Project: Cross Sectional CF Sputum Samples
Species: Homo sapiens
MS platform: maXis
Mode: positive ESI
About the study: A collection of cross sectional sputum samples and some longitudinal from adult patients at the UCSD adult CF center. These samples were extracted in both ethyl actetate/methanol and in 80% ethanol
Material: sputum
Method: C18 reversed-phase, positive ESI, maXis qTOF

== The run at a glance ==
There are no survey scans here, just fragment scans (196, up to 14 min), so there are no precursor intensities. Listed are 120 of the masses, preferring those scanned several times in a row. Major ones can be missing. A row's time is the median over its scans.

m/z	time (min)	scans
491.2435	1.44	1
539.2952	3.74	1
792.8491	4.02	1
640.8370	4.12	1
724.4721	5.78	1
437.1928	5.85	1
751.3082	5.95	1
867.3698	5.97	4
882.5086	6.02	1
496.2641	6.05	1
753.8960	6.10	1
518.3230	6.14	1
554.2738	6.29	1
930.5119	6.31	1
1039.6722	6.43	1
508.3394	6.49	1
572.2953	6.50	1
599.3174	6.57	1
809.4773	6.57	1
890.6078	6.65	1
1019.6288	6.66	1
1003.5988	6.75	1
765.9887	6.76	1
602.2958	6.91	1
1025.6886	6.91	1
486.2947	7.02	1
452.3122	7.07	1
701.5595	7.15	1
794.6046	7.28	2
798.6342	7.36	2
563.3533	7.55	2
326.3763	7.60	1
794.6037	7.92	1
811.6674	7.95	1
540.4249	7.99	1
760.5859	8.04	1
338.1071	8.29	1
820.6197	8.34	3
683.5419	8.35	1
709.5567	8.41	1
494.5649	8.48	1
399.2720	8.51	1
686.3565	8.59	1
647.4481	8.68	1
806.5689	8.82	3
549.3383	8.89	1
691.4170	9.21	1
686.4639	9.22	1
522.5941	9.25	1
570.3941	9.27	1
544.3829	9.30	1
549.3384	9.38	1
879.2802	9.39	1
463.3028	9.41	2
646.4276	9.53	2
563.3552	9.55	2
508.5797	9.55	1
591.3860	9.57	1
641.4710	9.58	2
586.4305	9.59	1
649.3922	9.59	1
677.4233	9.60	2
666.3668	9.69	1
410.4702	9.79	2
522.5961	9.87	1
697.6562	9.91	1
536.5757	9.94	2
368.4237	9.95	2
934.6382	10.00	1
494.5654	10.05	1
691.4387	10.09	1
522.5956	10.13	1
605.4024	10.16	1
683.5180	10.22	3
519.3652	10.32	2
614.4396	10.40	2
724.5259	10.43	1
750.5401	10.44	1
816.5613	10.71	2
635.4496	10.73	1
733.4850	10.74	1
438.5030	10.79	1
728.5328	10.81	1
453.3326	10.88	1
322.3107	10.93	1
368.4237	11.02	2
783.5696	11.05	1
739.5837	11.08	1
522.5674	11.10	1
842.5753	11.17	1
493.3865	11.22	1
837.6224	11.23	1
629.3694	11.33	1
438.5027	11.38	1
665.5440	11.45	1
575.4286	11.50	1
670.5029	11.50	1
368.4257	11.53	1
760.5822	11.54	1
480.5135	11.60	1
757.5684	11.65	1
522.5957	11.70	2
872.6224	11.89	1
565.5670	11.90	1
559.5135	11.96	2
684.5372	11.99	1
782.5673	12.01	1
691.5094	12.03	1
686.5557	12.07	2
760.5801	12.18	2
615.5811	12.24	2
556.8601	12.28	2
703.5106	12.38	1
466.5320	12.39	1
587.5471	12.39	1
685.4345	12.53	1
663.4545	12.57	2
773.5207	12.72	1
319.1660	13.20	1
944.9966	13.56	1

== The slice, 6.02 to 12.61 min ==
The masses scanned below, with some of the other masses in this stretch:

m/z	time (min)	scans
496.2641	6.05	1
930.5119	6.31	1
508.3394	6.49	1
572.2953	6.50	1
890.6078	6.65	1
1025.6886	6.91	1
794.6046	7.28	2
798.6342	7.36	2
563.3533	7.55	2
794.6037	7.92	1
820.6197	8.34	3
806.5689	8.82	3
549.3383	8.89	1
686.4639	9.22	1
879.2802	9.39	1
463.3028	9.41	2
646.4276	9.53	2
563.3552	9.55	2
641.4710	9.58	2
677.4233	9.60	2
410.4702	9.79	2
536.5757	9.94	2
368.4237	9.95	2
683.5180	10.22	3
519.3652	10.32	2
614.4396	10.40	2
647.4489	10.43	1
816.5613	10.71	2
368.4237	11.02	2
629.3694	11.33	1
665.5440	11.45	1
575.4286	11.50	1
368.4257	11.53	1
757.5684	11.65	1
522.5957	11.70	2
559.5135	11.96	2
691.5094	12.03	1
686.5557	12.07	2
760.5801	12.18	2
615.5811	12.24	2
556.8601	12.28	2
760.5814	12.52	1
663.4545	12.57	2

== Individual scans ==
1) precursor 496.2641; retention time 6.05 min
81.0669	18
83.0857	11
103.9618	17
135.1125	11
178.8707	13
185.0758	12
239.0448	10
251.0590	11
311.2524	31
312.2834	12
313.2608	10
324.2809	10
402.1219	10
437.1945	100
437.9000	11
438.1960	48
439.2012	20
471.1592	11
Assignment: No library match. No confident formula. By mass alone: 135.1125 C5H15N2O2+, 83.0857 C6H11+.

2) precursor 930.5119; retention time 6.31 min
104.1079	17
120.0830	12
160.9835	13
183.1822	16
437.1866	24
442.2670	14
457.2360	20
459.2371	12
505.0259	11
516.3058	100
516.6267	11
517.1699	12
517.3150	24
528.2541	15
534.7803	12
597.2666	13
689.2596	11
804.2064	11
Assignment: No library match. No confident formula. By mass alone: 104.1079 C5H14NO+. Often a marker: 104.1079 (choline); isomers are possible.

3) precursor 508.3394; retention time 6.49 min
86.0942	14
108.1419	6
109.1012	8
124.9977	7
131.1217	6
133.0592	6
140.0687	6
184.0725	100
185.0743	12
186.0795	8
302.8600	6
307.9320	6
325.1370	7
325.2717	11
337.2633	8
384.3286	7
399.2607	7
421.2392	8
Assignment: Tentatively the lipid LPC 17:1 or its isomer PC O-17:1 (C25H50NO7P, [M+H]+). Estimated probability 0.57.
Peak assignments:
109.1012 C8H13+
325.2717 C20H37O3+

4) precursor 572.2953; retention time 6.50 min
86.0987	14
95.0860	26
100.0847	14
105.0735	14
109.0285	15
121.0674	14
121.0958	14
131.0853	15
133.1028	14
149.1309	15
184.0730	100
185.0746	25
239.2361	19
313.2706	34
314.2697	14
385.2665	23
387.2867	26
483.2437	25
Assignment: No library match. No confident formula. By mass alone: 131.0853 C10H11+, 95.0860 C7H11+.

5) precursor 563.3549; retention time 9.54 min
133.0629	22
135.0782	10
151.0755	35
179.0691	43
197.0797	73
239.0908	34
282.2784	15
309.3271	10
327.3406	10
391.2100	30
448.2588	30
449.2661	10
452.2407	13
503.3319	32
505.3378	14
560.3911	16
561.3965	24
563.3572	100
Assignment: Ion formula probably C30H52NaO8+. This scan alone may not settle the call. Estimated probability 0.69.
Peak assignments:
133.0629 C7H10NaO+
135.0782 C7H12NaO+
151.0755 C9H11O2+
179.0691 C10H11O3+
239.0908 C12H15O5+
391.2100 C20H32NaO6+
452.2407 C22H37NaO8+•
503.3319 C28H48NaO6+ loss of C2H4O2
563.3572 C30H52NaO8+ (precursor)

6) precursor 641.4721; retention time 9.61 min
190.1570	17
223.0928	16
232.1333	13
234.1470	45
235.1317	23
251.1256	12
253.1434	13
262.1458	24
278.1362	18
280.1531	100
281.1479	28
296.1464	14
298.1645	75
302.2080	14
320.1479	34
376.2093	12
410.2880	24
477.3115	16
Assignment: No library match. Tentative formulas, best first: C35H65N2O8+, score 0.23.

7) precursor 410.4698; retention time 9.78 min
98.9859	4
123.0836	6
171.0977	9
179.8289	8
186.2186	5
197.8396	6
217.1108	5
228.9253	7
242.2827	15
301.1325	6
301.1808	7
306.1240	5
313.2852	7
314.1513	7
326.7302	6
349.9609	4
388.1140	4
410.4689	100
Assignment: Ion formula probably C28H60N+. This scan alone may not settle the call.

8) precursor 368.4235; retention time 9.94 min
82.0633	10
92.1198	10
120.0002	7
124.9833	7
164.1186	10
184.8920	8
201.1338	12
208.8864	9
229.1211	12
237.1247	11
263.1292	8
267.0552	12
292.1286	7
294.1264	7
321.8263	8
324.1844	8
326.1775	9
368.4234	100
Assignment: Ion formula probably C25H54N+. This scan alone may not settle the call.

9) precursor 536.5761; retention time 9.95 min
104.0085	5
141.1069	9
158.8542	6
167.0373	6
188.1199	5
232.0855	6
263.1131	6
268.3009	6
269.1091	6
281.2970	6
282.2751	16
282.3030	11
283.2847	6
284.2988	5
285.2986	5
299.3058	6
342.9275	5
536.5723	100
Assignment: Ion formula probably C36H74NO+. This scan alone may not settle the call.

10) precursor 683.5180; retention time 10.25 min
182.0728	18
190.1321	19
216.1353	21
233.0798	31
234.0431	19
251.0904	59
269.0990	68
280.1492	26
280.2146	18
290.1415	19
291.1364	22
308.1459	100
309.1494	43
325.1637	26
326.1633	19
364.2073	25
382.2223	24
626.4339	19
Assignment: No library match. No confident formula.

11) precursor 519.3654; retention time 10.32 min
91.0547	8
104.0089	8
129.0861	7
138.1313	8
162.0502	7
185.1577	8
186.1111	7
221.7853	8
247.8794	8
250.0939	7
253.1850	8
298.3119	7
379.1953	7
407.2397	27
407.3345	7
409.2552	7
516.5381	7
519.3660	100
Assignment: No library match. No confident formula. By mass alone: 91.0547 C7H7+. Often a marker: 91.0547 (benzyl or tropylium); isomers are possible.

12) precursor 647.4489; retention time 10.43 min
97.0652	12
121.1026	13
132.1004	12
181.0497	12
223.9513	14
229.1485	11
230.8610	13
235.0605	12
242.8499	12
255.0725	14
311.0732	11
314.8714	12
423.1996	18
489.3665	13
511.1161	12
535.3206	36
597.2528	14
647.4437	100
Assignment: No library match. No confident formula. By mass alone: 97.0652 C6H9O+.

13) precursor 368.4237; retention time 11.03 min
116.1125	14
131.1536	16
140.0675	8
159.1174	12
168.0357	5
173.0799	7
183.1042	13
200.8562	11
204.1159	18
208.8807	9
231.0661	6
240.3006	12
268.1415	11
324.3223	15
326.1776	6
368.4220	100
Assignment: Ion formula probably C25H54N+. This scan alone may not settle the call.

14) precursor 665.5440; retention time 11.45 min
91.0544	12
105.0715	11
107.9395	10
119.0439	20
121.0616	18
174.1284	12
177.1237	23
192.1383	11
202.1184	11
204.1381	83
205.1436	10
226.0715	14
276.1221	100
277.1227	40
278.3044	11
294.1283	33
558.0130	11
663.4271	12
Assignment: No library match. Tentative formulas, best first: C39H73N2O6+, score 0.08. By mass alone: 174.1284 C12H16N+, 91.0544 C7H7+.

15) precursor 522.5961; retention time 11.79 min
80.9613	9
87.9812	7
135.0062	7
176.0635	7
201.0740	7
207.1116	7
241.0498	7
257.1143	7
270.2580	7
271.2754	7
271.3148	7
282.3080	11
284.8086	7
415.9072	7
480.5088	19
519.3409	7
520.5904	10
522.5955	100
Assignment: Ion formula probably C36H76N+.

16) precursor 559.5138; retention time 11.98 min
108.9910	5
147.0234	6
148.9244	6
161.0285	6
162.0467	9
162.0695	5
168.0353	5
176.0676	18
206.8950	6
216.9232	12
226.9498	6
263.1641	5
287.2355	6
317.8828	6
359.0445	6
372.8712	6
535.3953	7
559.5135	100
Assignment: Ion formula probably C34H68N2NaO2+. Another ion of the same compound would help confirm this.

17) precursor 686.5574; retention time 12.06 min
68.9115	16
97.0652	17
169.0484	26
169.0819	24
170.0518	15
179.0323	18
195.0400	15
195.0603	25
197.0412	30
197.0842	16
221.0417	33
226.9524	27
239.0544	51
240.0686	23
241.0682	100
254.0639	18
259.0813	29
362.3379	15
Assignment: Ion formula probably C39H76NO8+. This scan alone may not settle the call. Some main peaks are unassigned, so the spectrum may be mixed.

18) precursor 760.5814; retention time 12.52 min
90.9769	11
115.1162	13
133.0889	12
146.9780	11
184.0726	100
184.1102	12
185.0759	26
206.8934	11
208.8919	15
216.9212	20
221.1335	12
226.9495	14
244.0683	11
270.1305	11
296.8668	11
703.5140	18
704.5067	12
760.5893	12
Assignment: Likely the lipid PC 34:1 (C42H82NO8P, [M+H]+).

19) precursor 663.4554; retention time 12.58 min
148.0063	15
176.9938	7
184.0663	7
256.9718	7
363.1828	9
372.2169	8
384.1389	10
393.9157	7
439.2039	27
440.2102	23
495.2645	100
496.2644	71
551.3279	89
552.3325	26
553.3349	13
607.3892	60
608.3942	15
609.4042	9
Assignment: [M+H]+ of C42H63O4P, probably Tris(2,4-di-tert-butylphenyl)phosphate, CC(C)(C)c1ccc(OP(=O)(Oc2ccc(C(C)(C)C)cc2C(C)(C)C)Oc2ccc(C(C)(C)C)cc2C(C)(C)C)c(C(C)(C)C)c1. Estimated probability 0.79.
Peak assignments:
439.2039 C26H32O4P+
440.2102 C26H33O4P+•
495.2645 C30H40O4P+
551.3279 C34H48O4P+
607.3892 C38H56O4P+ loss of C4H8
609.4042 C38H58O4P+ loss of C4H6
Chance of each structure for C42H63O4P [M+H]+:
Tris(2,4-di-tert-butylphenyl)phosphate, CC(C)(C)c1ccc(OP(=O)(Oc2ccc(C(C)(C)C)cc2C(C)(C)C)Oc2ccc(C(C)(C)C)cc2C(C)(C)C)c(C(C)(C)C)c1 0.79
not listed 0.21

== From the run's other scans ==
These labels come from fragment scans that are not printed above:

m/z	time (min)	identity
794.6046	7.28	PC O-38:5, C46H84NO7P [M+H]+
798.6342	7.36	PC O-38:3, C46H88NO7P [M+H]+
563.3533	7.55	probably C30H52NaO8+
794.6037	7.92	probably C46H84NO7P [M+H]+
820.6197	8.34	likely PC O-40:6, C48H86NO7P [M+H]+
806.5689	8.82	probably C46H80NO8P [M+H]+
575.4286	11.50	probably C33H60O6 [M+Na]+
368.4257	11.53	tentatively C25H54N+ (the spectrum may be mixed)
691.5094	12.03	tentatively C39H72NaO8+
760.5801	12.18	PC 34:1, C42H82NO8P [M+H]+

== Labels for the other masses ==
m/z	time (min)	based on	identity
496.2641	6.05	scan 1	unlabelled
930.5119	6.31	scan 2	unlabelled
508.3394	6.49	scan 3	tentatively LPC 17:1 or its isomer PC O-17:1, C25H50NO7P [M+H]+
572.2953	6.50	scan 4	unlabelled
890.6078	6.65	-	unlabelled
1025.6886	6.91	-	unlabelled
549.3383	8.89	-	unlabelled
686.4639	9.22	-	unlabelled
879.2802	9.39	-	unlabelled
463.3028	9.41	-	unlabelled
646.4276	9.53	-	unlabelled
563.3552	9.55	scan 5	tentatively C30H52NaO8+
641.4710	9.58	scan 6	unlabelled
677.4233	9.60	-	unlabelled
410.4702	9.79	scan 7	tentatively C28H60N+
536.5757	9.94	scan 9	tentatively C36H74NO+
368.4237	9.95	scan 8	tentatively C25H54N+
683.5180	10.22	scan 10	unlabelled
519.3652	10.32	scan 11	unlabelled
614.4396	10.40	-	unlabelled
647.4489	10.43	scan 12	unlabelled
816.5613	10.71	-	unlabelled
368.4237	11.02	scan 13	tentatively C25H54N+
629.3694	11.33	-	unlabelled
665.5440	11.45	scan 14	unlabelled
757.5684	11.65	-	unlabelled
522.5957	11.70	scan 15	tentatively C36H76N+
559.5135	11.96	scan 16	tentatively C34H68N2NaO2+
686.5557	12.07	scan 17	tentatively C39H76NO8+ (the spectrum may be mixed)
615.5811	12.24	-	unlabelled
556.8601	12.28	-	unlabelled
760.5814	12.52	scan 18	likely PC 34:1, C42H82NO8P [M+H]+
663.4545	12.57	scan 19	likely Tris(2,4-di-tert-butylphenyl)phosphate, C42H63O4P [M+H]+, usually a lab contaminant